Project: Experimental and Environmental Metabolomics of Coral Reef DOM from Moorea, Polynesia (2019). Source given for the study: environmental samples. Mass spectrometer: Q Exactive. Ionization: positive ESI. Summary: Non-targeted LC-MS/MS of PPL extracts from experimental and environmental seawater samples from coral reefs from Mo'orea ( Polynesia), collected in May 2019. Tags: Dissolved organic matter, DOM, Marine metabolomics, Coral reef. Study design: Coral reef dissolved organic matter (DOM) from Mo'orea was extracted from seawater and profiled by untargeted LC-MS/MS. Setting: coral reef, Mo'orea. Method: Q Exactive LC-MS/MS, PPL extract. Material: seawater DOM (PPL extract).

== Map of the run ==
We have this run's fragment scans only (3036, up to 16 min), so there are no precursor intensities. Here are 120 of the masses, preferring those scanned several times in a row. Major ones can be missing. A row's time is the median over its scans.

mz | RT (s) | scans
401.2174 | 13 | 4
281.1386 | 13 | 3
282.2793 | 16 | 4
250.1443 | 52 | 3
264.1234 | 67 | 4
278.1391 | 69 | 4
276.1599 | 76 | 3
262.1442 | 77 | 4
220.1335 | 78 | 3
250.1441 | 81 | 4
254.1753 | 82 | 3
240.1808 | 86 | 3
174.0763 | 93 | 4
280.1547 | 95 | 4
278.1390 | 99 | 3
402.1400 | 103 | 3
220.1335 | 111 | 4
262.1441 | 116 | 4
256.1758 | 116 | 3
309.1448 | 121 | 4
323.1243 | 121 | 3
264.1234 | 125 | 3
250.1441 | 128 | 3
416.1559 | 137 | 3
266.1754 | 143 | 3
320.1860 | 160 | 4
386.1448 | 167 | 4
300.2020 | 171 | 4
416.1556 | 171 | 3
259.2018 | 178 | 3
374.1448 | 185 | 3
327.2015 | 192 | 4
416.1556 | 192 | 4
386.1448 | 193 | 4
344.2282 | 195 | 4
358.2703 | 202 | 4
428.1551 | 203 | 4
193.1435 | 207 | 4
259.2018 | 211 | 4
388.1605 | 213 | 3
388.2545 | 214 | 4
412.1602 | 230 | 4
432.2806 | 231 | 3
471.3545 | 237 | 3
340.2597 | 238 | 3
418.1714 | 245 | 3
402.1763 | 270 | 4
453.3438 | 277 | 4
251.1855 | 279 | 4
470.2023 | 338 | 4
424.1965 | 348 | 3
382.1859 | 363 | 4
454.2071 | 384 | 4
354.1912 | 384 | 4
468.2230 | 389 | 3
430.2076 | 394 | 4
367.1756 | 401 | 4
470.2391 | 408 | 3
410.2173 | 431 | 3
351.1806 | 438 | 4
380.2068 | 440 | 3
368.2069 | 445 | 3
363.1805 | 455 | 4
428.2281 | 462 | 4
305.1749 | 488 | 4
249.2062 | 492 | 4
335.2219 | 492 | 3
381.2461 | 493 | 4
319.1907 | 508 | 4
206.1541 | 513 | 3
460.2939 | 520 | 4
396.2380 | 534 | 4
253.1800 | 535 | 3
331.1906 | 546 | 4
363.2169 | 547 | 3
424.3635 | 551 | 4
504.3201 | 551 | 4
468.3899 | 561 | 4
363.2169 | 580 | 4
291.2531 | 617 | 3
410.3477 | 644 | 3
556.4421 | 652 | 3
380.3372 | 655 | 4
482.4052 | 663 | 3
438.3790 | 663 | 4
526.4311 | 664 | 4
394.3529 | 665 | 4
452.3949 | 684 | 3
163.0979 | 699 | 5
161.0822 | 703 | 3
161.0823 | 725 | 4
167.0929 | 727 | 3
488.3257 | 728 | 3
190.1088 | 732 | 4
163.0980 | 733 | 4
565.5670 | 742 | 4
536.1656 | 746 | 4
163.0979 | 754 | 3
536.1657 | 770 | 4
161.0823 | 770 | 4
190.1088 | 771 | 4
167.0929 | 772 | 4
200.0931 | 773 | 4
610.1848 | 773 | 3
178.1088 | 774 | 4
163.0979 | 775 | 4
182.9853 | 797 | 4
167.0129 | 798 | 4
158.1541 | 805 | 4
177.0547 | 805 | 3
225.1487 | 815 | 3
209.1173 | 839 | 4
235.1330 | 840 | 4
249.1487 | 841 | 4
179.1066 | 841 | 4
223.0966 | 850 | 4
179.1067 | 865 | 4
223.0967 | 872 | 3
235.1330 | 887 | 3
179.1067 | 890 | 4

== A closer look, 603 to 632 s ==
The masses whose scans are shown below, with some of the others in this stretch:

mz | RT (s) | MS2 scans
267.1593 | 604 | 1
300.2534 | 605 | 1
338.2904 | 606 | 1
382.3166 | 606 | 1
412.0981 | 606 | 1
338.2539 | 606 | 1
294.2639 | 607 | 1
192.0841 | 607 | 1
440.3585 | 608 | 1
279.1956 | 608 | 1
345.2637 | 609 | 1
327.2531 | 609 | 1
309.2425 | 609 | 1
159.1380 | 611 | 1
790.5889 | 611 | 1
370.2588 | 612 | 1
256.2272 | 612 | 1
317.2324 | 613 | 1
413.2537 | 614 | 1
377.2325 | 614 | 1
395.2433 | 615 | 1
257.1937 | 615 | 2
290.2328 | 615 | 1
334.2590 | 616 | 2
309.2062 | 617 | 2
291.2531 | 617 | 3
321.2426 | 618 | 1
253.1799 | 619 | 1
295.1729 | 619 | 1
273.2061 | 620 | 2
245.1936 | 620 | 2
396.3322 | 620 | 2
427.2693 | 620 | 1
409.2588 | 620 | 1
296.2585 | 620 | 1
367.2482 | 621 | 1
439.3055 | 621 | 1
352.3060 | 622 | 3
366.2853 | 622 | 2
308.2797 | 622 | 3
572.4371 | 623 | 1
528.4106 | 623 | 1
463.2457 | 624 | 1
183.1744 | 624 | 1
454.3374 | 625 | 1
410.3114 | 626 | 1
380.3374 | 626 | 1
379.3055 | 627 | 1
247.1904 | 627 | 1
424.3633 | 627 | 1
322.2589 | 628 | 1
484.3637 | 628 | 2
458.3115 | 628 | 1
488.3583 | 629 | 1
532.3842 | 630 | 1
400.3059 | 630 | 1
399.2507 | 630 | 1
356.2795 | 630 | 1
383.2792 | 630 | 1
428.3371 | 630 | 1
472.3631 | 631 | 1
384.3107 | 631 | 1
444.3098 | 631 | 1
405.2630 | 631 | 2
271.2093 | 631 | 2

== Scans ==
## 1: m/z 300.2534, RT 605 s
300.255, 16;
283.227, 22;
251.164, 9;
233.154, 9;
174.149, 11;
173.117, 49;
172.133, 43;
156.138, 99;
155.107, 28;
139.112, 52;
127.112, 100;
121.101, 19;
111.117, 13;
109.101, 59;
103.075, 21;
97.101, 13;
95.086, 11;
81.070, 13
The ion is C17H34NO3+. Estimated probability 0.99.
Peaks: 81.070 C6H9+ | 95.086 C7H11+ | 97.101 C7H13+ | 103.075 C5H11O2+ | 109.101 C8H13+ | 111.117 C8H15+ | 121.101 C9H13+ | 127.112 C8H15O+ | 139.112 C9H15O+ | 155.107 C9H15O2+ | 156.138 C9H18NO+ | 172.133 C9H18NO2+ | 173.117 C9H17O3+ | 174.149 C9H20NO2+ | 283.227 C17H31O3+ | 300.255 C17H34NO3+ (precursor)

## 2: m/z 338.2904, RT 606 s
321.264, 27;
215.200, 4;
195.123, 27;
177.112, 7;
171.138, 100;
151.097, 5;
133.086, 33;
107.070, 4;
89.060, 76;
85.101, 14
Likely formula C17H36O5 ([M+NH4]+, ion C17H40NO5+). Estimated probability 0.95. Likely class: Organooxygen compounds.
Chance of each structure for C17H36O5 [M+NH4]+: 2-[2-[2-(2-nonoxyethoxy)ethoxy]ethoxy]ethanol, CCCCCCCCCOCCOCCOCCOCCO, p=0.34 | 2-[2-[2-[2-(7-methyloctoxy)ethoxy]ethoxy]ethoxy]ethanol, CC(C)CCCCCCOCCOCCOCCOCCO, p=0.06 | none of these, p=0.60
Peaks: 85.101 C6H13+ | 107.070 C4H11O3+ | 151.097 C6H15O4+ | 171.138 C10H19O2+ | 195.123 C8H19O5+ | 321.264 C17H37O5+

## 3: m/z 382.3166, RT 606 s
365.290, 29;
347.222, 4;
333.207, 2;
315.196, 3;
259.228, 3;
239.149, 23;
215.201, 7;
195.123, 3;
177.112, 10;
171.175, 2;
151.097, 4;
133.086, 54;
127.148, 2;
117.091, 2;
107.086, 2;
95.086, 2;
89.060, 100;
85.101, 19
Likely formula C19H40O6 ([M+NH4]+, ion C19H44NO6+). Estimated probability 0.99.
Peaks: 85.101 C6H13+ | 89.060 C4H9O2+ | 133.086 C6H13O3+ | 151.097 C6H15O4+ | 177.112 C8H17O4+ | 239.149 C10H23O6+ | 365.290 C19H41O6+

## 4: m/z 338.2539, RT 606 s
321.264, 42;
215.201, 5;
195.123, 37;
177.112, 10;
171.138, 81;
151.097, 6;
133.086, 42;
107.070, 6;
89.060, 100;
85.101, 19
Likely formula C16H32O6 ([M+NH4]+, ion C16H36NO6+). Estimated probability 0.92.
Peaks: 85.101 C6H13+ | 89.060 C4H9O2+ | 107.070 C4H11O3+ | 133.086 C6H13O3+ | 151.097 C6H15O4+ | 171.138 C10H19O2+ | 177.112 C8H17O4+ | 195.123 C8H19O5+ | 215.201 C13H27O2+

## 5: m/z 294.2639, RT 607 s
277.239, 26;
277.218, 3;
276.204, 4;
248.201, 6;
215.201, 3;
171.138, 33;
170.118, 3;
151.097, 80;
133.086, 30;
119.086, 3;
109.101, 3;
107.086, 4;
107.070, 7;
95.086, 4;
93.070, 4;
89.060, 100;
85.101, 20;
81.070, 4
Likely formula C15H32O4 ([M+NH4]+, ion C15H36NO4+). Estimated probability 0.96. Likely class: Organooxygen compounds.
Chance of each structure for C15H32O4 [M+NH4]+: 2-[2-(2-nonoxyethoxy)ethoxy]ethanol, CCCCCCCCCOCCOCCOCCO, p=0.45 | 2-[2-[2-(7-methyloctoxy)ethoxy]ethoxy]ethanol, CC(C)CCCCCCOCCOCCOCCO, p=0.04 | none of these, p=0.51
Peaks: 85.101 C6H13+ | 107.070 C4H11O3+ | 151.097 C6H15O4+

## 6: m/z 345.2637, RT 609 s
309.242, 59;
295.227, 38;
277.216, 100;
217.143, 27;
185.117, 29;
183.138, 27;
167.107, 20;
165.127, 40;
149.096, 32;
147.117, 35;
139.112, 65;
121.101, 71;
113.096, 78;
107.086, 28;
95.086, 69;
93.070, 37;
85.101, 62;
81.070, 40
A weak lead: FA 18:1;O3 methyl ester, C19H36O5, [M+H]+. Estimated probability 0.54.
Peaks: 81.070 C6H9+ | 85.101 C6H13+ | 93.070 C7H9+ | 95.086 C7H11+ | 107.086 C8H11+ | 113.096 C7H13O+ | 121.101 C9H13+ | 139.112 C9H15O+ | 147.117 C11H15+ | 149.096 C10H13O+ | 165.127 C11H17O+ | 167.107 C10H15O2+ | 183.138 C11H19O2+ | 185.117 C10H17O3+ | 217.143 C11H21O4+ | 277.216 C18H29O2+ | 295.227 C18H31O3+ | 309.242 C19H33O3+

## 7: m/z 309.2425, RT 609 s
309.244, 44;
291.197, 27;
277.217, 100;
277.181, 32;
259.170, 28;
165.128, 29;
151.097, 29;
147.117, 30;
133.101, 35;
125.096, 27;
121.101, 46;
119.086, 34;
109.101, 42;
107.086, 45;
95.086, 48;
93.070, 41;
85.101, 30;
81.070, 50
Comes out with scan 6, and together they fit one molecule, C19H36O5, as [M+H]+ there and [M+H-2H2O]+ here. That would make the ion C19H33O3+.
Peaks: 81.070 C6H9+ | 85.101 C6H13+ | 93.070 C7H9+ | 95.086 C7H11+ | 107.086 C8H11+ | 109.101 C8H13+ | 119.086 C9H11+ | 121.101 C9H13+ | 125.096 C8H13O+ | 133.101 C10H13+ | 147.117 C11H15+ | 165.128 C11H17O+ | 277.217 C18H29O2+ | 309.244 C19H33O3+ (precursor)

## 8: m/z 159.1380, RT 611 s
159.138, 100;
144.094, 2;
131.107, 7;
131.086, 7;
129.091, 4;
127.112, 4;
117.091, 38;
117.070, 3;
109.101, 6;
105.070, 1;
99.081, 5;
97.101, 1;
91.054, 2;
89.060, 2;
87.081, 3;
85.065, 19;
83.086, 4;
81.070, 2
Likely formula C9H18O2 ([M+H]+, ion C9H19O2+). Estimated probability 1.00.
Peaks: 81.070 C6H9+ | 83.086 C6H11+ | 85.065 C5H9O+ | 87.081 C5H11O+ | 99.081 C6H11O+ | 109.101 C8H13+ | 117.091 C6H13O2+ | 127.112 C8H15O+ | 129.091 C7H13O2+ | 131.107 C7H15O2+ | 159.138 C9H19O2+ (precursor)

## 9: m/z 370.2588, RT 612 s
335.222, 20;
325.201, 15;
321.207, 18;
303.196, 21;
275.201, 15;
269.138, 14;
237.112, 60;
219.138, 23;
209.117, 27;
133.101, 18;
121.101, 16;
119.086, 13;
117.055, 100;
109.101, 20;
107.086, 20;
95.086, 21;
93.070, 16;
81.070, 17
Likely formula C20H32O5 ([M+NH4]+, ion C20H36NO5+). Estimated probability 0.90.
Peaks: 81.070 C6H9+ | 93.070 C7H9+ | 95.086 C7H11+ | 107.086 C8H11+ | 109.101 C8H13+ | 117.055 C5H9O3+ | 119.086 C9H11+ | 121.101 C9H13+ | 133.101 C10H13+ | 209.117 C12H17O3+ | 269.138 C14H21O5+ | 275.201 C18H27O2+ | 303.196 C19H27O3+ | 321.207 C19H29O4+ | 325.201 C18H29O5+ | 335.222 C20H31O4+

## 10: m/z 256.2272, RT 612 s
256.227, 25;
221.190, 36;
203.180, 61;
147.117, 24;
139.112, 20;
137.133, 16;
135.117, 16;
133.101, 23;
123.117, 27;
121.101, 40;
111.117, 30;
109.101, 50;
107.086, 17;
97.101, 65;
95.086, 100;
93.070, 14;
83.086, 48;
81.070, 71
The ion is C15H30NO2+. Estimated probability 0.99.
Peaks: 81.070 C6H9+ | 83.086 C6H11+ | 93.070 C7H9+ | 95.086 C7H11+ | 97.101 C7H13+ | 107.086 C8H11+ | 109.101 C8H13+ | 111.117 C8H15+ | 121.101 C9H13+ | 123.117 C9H15+ | 133.101 C10H13+ | 135.117 C10H15+ | 137.133 C10H17+ | 139.112 C9H15O+ | 203.180 C15H23+ | 221.190 C15H25O+ | 256.227 C15H30NO2+ (precursor)

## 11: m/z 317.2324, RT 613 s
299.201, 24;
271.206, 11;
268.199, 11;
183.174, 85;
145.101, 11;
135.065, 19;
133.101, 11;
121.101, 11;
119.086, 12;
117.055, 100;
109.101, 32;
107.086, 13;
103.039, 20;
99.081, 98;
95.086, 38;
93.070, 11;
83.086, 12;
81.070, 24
Tentative composition C17H33O5+. Estimated probability 0.84.
Peaks: 81.070 C6H9+ | 83.086 C6H11+ | 93.070 C7H9+ | 95.086 C7H11+ | 99.081 C6H11O+ | 103.039 C4H7O3+ | 107.086 C8H11+ | 109.101 C8H13+ | 117.055 C5H9O3+ | 119.086 C9H11+ | 121.101 C9H13+ | 133.101 C10H13+ | 135.065 C5H11O4+ | 145.101 C11H13+ | 183.174 C12H23O+

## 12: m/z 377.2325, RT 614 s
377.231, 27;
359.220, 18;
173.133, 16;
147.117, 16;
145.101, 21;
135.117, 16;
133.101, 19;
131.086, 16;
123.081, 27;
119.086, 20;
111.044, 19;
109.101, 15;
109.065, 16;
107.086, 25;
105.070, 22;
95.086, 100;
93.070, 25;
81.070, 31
The ion is C22H33O5+. Estimated probability 1.00.
Peaks: 81.070 C6H9+ | 93.070 C7H9+ | 95.086 C7H11+ | 105.070 C8H9+ | 107.086 C8H11+ | 109.065 C7H9O+ | 109.101 C8H13+ | 111.044 C6H7O2+ | 119.086 C9H11+ | 123.081 C8H11O+ | 131.086 C10H11+ | 133.101 C10H13+ | 135.117 C10H15+ | 145.101 C11H13+ | 147.117 C11H15+ | 173.133 C13H17+ | 377.231 C22H33O5+ (precursor)

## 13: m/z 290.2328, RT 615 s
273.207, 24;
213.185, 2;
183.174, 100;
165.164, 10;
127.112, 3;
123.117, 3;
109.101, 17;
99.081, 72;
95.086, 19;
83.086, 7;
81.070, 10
Likely formula C15H28O4 ([M+NH4]+, ion C15H32NO4+). Estimated probability 0.95.
Peaks: 81.070 C6H9+ | 83.086 C6H11+ | 95.086 C7H11+ | 99.081 C6H11O+ | 109.101 C8H13+ | 165.164 C12H21+ | 183.174 C12H23O+ | 273.207 C15H29O4+

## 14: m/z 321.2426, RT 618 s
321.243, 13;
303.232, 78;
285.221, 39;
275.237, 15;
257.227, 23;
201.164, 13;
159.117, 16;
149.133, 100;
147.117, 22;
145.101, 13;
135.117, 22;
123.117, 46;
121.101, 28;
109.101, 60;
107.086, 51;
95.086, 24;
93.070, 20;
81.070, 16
The ion is C20H33O3+. Estimated probability 1.00.
Peaks: 81.070 C6H9+ | 93.070 C7H9+ | 95.086 C7H11+ | 107.086 C8H11+ | 109.101 C8H13+ | 121.101 C9H13+ | 123.117 C9H15+ | 135.117 C10H15+ | 145.101 C11H13+ | 147.117 C11H15+ | 149.133 C11H17+ | 159.117 C12H15+ | 201.164 C15H21+ | 257.227 C19H29+ | 275.237 C19H31O+ | 285.221 C20H29O+ | 303.232 C20H31O2+ | 321.243 C20H33O3+ (precursor)

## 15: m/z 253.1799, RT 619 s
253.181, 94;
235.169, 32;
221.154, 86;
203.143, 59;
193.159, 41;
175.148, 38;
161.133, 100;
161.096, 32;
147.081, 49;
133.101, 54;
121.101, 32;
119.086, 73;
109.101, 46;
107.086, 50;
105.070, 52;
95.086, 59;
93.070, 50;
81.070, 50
Level 3: related to the [M+H-H2O]+ ion of 5-hydroxyculmorin, CC1(C)C(O)CCC2(C)C3C(O)CC2(C)C(O)C31, with +O (+15.9949 Da). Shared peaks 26, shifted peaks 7. That gives C15H25O3+. Treat the relationship as a lead only.
Peaks: 81.070 C6H9+ | 93.070 C7H9+ | 95.086 C7H11+ | 105.070 C8H9+ | 107.086 C8H11+ | 109.101 C8H13+ | 119.086 C9H11+ | 121.101 C9H13+ | 133.101 C10H13+ | 161.133 C12H17+ | 175.148 C13H19+ | 193.159 C13H21O+ | 235.169 C15H23O2+ | 253.181 C15H25O3+ (precursor)

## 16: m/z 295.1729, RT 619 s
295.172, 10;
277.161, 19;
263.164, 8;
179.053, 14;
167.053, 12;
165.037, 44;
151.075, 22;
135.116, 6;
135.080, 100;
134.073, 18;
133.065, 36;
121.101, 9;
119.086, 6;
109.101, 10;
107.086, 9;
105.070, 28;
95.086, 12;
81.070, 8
The ion is C17H27O2S+. Estimated probability 0.91.
Peaks: 81.070 C6H9+ | 95.086 C7H11+ | 105.070 C8H9+ | 107.086 C8H11+ | 109.101 C8H13+ | 119.086 C9H11+ | 121.101 C9H13+ | 133.065 C9H9O+ | 134.073 C9H10O+• | 135.080 C9H11O+ | 135.116 C10H15+ | 151.075 C9H11O2+ | 165.037 C9H9OS+ | 167.053 C9H11OS+ | 179.053 C10H11OS+ | 295.172 C17H27O2S+ (precursor)

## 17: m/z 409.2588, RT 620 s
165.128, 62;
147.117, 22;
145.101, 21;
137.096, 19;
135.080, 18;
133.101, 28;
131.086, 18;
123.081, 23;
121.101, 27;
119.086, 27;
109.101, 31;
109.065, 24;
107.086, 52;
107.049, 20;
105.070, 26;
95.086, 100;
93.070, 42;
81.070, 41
Level 3: related to the [M+H]+ ion of 5-[5-(acetyloxymethyl)-1,2,4a-trimethyl-7-oxo-3,4,8,8a-tetrahydro-2H-naphthalen-1-yl]-3-methylpentanoic acid, CC(=O)OCC1=CC(=O)CC2C1(C)CCC(C)C2(C)CCC(C)CC(=O)O, with +CH2O (+30.0106 Da). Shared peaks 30, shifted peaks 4. So [M+H]+ of C23H36O6. The scaffold is a hypothesis.
Peaks: 81.070 C6H9+ | 93.070 C7H9+ | 95.086 C7H11+ | 105.070 C8H9+ | 107.049 C7H7O+ | 107.086 C8H11+ | 109.065 C7H9O+ | 109.101 C8H13+ | 119.086 C9H11+ | 121.101 C9H13+ | 123.081 C8H11O+ | 131.086 C10H11+ | 133.101 C10H13+ | 135.080 C9H11O+ | 137.096 C9H13O+ | 145.101 C11H13+ | 147.117 C11H15+ | 165.128 C11H17O+

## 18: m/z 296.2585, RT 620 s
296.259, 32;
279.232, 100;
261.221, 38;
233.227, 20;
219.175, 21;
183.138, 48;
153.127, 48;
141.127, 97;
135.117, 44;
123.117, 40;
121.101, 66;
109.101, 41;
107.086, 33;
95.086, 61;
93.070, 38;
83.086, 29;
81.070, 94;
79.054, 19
The ion is C18H34NO2+. Estimated probability 1.00.
Peaks: 79.054 C6H7+ | 81.070 C6H9+ | 83.086 C6H11+ | 93.070 C7H9+ | 95.086 C7H11+ | 107.086 C8H11+ | 109.101 C8H13+ | 121.101 C9H13+ | 123.117 C9H15+ | 135.117 C10H15+ | 141.127 C9H17O+ | 153.127 C10H17O+ | 183.138 C11H19O2+ | 219.175 C15H23O+ | 233.227 C17H29+ | 261.221 C18H29O+ | 279.232 C18H31O2+ | 296.259 C18H34NO2+ (precursor)

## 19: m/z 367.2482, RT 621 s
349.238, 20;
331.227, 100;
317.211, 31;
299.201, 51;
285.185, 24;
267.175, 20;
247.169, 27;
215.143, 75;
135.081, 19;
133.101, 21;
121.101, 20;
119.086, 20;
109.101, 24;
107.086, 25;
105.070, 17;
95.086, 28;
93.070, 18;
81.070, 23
Likely formula C21H34O5 ([M+H]+, ion C21H35O5+). Estimated probability 0.91.
Peaks: 81.070 C6H9+ | 93.070 C7H9+ | 95.086 C7H11+ | 105.070 C8H9+ | 107.086 C8H11+ | 109.101 C8H13+ | 119.086 C9H11+ | 121.101 C9H13+ | 133.101 C10H13+ | 135.081 C9H11O+ | 247.169 C16H23O2+ | 267.175 C19H23O+ | 285.185 C19H25O2+ | 299.201 C20H27O2+ | 317.211 C20H29O3+ | 331.227 C21H31O3+ | 349.238 C21H33O4+

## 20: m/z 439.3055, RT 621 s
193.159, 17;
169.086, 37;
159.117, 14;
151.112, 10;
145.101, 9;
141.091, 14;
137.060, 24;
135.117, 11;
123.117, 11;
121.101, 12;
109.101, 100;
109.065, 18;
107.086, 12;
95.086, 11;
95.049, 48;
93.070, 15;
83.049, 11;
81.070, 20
The ion is C25H43O6+. Estimated probability 0.99.
Peaks: 81.070 C6H9+ | 83.049 C5H7O+ | 93.070 C7H9+ | 95.049 C6H7O+ | 95.086 C7H11+ | 107.086 C8H11+ | 109.065 C7H9O+ | 109.101 C8H13+ | 121.101 C9H13+ | 123.117 C9H15+ | 135.117 C10H15+ | 137.060 C8H9O2+ | 141.091 C8H13O2+ | 145.101 C11H13+ | 151.112 C10H15O+ | 159.117 C12H15+ | 169.086 C9H13O3+ | 193.159 C13H21O+

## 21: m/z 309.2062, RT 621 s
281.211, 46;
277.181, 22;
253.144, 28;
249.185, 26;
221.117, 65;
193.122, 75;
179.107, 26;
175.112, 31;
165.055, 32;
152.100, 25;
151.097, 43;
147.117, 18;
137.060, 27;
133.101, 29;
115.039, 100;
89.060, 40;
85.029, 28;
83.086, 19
The ion is C18H29O4+. Estimated probability 1.00.
Peaks: 83.086 C6H11+ | 85.029 C4H5O2+ | 115.039 C5H7O3+ | 133.101 C10H13+ | 137.060 C8H9O2+ | 147.117 C11H15+ | 151.097 C6H15O4+ | 165.055 C9H9O3+ | 175.112 C12H15O+ | 179.107 C11H15O2+ | 193.122 C12H17O2+ | 221.117 C13H17O3+ | 249.185 C16H25O2+ | 253.144 C14H21O4+ | 277.181 C17H25O3+ | 281.211 C17H29O3+

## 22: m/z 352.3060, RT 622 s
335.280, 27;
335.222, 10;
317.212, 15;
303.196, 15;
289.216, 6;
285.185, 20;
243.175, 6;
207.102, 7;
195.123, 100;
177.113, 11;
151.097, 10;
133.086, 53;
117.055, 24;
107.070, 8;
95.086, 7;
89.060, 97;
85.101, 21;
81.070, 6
Likely formula C18H38O5 ([M+NH4]+, ion C18H42NO5+). Estimated probability 0.93. Likely class: Organooxygen compounds.
Chance of each structure for C18H38O5 [M+NH4]+: 2-[2-[2-(2-decoxyethoxy)ethoxy]ethoxy]ethanol, CCCCCCCCCCOCCOCCOCCOCCO, p=0.37 | 2-[2-[2-[2-(8-methylnonoxy)ethoxy]ethoxy]ethoxy]ethanol, CC(C)CCCCCCCOCCOCCOCCOCCO, p=0.05 | none of these, p=0.58
Peaks: 81.070 C6H9+ | 85.101 C6H13+ | 95.086 C7H11+ | 107.070 C4H11O3+ | 117.055 C5H9O3+ | 151.097 C6H15O4+ | 195.123 C8H19O5+ | 335.280 C18H39O5+

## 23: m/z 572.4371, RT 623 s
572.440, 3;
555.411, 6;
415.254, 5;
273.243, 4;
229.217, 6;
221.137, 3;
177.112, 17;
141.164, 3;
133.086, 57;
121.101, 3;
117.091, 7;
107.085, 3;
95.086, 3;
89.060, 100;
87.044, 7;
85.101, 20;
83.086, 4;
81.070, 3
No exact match. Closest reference: Polidocanol, CCCCCCCCCCCCOCCOCCOCCOCCOCCOCCOCCOCCOCCO ([M+NH4]+ 600.4681), shifted by -28.0313 (-C2H4). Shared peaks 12, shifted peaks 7. Ion C28H62NO10+, neutral C28H58O10. Treat the relationship as a lead only.
Peaks: 83.086 C6H11+ | 85.101 C6H13+ | 87.044 C4H7O2+ | 89.060 C4H9O2+ | 117.091 C6H13O2+ | 133.086 C6H13O3+ | 141.164 C10H21+ | 177.112 C8H17O4+ | 229.217 C14H29O2+ | 273.243 C16H33O3+ | 415.254 C18H39O10+ | 555.411 C28H59O10+ | 572.440 C28H62NO10+ (precursor)

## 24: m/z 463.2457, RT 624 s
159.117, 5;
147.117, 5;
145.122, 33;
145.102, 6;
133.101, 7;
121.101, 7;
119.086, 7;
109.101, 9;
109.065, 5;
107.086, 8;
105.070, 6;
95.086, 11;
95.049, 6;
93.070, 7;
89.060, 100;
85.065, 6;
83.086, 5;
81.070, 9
Likely formula C24H40O6 ([M+K]+, ion C24H40KO6+). Estimated probability 0.90.
Peaks: 81.070 C6H9+ | 83.086 C6H11+ | 85.065 C5H9O+ | 93.070 C7H9+ | 95.049 C6H7O+ | 95.086 C7H11+ | 105.070 C8H9+ | 107.086 C8H11+ | 109.065 C7H9O+ | 109.101 C8H13+ | 119.086 C9H11+ | 121.101 C9H13+ | 133.101 C10H13+ | 145.102 C11H13+ | 145.122 C8H17O2+ | 147.117 C11H15+ | 159.117 C12H15+

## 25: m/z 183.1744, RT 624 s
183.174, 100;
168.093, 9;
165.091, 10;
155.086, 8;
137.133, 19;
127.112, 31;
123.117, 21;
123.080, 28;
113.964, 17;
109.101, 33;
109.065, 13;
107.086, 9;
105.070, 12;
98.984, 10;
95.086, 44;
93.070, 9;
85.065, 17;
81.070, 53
Tentative composition C12H23O+. This spectrum alone may not be enough to confirm it. Estimated probability 0.84.
Chance of each structure for C12H22O [M+H]+: 2-methylundec-2-en-4-one, CCCCCCCC(=O)C=C(C)C, p=0.13 | 3-methylundec-2-en-4-one, CC=C(C)C(=O)CCCCCCC, p=0.03 | none of these, p=0.84
Peaks: 81.070 C6H9+ | 85.065 C5H9O+ | 93.070 C7H9+ | 95.086 C7H11+ | 109.101 C8H13+ | 123.117 C9H15+ | 127.112 C8H15O+ | 137.133 C10H17+ | 183.174 C12H23O+ (precursor)

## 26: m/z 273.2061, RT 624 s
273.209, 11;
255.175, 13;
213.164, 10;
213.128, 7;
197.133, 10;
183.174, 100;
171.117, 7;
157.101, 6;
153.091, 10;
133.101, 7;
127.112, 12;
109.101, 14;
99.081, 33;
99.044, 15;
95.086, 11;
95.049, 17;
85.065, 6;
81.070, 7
Elutes with scan 13, and together they fit one molecule, C15H28O4, as [M+NH4]+ there and [M+H]+ here. The ion is then C15H29O4+.
Peaks: 81.070 C6H9+ | 85.065 C5H9O+ | 95.049 C6H7O+ | 95.086 C7H11+ | 99.044 C5H7O2+ | 99.081 C6H11O+ | 109.101 C8H13+ | 127.112 C8H15O+ | 133.101 C10H13+ | 157.101 C12H13+ | 171.117 C13H15+ | 183.174 C12H23O+ | 273.209 C15H29O4+ (precursor)

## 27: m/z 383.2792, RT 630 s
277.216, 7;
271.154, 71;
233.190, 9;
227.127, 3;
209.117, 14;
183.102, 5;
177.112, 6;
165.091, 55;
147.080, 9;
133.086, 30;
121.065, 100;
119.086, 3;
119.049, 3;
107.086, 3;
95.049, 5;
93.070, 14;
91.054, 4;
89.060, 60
Likely Triton X-45(n=4), CC(C)(C)CC(C)(C)c1ccc(OCCOCCOCCOCCO)cc1 (C22H38O5, [M+H]+). Estimated probability 0.76.
Chance of each structure for C22H38O5 [M+H]+: Triton X-45(n=4), CC(C)(C)CC(C)(C)c1ccc(OCCOCCOCCOCCO)cc1, p=0.76 | none of these, p=0.24
Peaks: 93.070 C7H9+ | 95.049 C6H7O+ | 121.065 C8H9O+ | 147.080 C10H11O+ | 165.091 C10H13O2+ | 183.102 C10H15O3+ | 209.117 C12H17O3+ | 233.190 C16H25O+ (*CCOc1ccc(C(C)(C)CC(C)(C)C)cc1) | 271.154 C14H23O5+ (*c1ccc(OCCOCCOCCOCCO)cc1) | 277.216 C18H29O2+ (*CCOCCOc1ccc(C(C)(C)CC(C)(C)C)cc1)

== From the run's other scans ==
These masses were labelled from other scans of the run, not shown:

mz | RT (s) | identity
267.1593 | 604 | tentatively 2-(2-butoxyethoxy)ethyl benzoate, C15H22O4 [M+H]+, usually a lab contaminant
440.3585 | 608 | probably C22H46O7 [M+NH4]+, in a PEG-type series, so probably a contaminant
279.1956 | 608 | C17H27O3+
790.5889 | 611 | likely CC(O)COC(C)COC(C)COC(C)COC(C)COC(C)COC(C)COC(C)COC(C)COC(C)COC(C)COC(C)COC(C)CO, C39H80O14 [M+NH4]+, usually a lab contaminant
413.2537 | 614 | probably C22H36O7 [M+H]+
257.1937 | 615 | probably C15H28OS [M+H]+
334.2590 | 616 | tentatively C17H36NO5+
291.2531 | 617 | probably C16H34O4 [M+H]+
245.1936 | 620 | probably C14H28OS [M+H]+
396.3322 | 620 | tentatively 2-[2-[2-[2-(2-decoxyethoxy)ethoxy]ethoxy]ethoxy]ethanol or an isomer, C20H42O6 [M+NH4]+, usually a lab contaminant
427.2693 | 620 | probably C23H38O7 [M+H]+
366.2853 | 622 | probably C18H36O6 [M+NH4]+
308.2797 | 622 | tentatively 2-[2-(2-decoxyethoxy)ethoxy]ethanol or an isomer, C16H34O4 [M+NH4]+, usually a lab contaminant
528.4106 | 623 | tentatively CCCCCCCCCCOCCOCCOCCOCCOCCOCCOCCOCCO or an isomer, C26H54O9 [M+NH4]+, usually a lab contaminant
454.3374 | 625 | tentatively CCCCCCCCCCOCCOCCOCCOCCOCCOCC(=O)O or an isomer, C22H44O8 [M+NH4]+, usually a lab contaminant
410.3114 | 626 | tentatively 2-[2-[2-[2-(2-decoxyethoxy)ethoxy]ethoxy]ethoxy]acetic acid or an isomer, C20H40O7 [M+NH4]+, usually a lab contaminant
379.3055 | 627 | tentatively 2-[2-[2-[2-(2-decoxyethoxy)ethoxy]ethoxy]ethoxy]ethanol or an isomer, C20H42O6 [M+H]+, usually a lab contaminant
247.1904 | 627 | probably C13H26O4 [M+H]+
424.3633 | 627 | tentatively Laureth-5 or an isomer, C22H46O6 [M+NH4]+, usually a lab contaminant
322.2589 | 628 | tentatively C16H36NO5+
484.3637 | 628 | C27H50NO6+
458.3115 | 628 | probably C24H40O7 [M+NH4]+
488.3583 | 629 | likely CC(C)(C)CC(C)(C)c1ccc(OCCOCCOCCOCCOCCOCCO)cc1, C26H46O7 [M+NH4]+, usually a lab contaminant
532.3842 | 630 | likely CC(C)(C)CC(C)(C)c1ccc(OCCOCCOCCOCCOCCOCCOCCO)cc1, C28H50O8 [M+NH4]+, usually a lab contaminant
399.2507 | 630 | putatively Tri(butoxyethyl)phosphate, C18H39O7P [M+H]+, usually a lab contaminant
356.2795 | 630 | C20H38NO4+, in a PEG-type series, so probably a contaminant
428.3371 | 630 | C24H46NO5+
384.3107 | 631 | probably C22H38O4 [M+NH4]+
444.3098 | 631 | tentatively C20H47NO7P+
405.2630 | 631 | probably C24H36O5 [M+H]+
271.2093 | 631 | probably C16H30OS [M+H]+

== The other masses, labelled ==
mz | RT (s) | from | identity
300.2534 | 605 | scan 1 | C17H34NO3+
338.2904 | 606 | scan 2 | probably C17H36O5 [M+NH4]+
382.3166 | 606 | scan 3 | probably C19H40O6 [M+NH4]+
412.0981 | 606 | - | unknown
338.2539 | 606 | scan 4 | probably C16H32O6 [M+NH4]+
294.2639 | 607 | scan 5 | probably C15H32O4 [M+NH4]+
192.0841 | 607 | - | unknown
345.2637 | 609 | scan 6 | tentatively FA 18:1;O3 methyl ester, C19H36O5 [M+H]+
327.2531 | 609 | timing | probably [M+H-H2O]+ of the molecule that gives 345.2637 (tentatively FA 18:1;O3 methyl ester)
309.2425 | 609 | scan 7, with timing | probably [M+H-2H2O]+ of the molecule that gives 345.2637 (tentatively FA 18:1;O3 methyl ester)
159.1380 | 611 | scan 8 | probably C9H18O2 [M+H]+
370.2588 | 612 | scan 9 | probably C20H32O5 [M+NH4]+
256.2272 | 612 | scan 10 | C15H30NO2+
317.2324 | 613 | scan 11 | tentatively C17H33O5+
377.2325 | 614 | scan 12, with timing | probably [M+H-2H2O]+ of the molecule that gives 413.2537 (C22H36O7)
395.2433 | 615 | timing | probably [M+H-H2O]+ of the molecule that gives 413.2537 (C22H36O7)
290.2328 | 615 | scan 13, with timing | probably [M+NH4]+ of the molecule that gives 273.2061 (C15H28O4)
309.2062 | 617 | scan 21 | C18H29O4+
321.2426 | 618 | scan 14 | C20H33O3+
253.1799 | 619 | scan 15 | C15H25O3+
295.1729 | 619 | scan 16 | C17H27O2S+
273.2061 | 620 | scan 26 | probably C15H28O4 [M+H]+
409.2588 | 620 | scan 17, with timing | probably [M+H-H2O]+ of the molecule that gives 427.2693 (C23H38O7)
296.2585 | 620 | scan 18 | C18H34NO2+
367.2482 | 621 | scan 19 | probably C21H34O5 [M+H]+
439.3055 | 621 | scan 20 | C25H43O6+
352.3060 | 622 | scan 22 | probably C18H38O5 [M+NH4]+, in a PEG-type series, so probably a contaminant
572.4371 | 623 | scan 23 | probably C28H58O10 [M+NH4]+, in a PEG-type series, so probably a contaminant
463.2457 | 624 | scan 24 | probably C24H40O6 [M+K]+
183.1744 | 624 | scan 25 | tentatively C12H23O+
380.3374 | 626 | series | likely an ethoxylated polymer, in a series 44.026 Da apart in neutral mass
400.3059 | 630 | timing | probably [M+NH4]+ of the molecule that gives 383.2792 (likely Triton X-45(n=4)), usually a lab contaminant
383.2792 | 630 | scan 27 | likely Triton X-45(n=4), C22H38O5 [M+H]+, usually a lab contaminant
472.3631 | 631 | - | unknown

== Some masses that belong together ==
- At 609 s, 3 masses probably come from one molecule, tentatively FA 18:1;O3 methyl ester (C19H36O5): 345.2637 [M+H]+, 327.2531 [M+H-H2O]+ and 309.2425 [M+H-2H2O]+.
- At 614 s, 3 masses probably come from one molecule, C22H36O7: 413.2537 [M+H]+, 395.2433 [M+H-H2O]+ and 377.2325 [M+H-2H2O]+.
- At 620 s, 2 masses probably come from one molecule, C15H28O4: 273.2061 [M+H]+ and 290.2328 [M+NH4]+.
- At 620 s, 2 masses probably come from one molecule, C23H38O7: 427.2693 [M+H]+ and 409.2588 [M+H-H2O]+.
- At 630 s, 2 masses probably come from one molecule, likely Triton X-45(n=4) (C22H38O5), usually a lab contaminant: 383.2792 [M+H]+ and 400.3059 [M+NH4]+.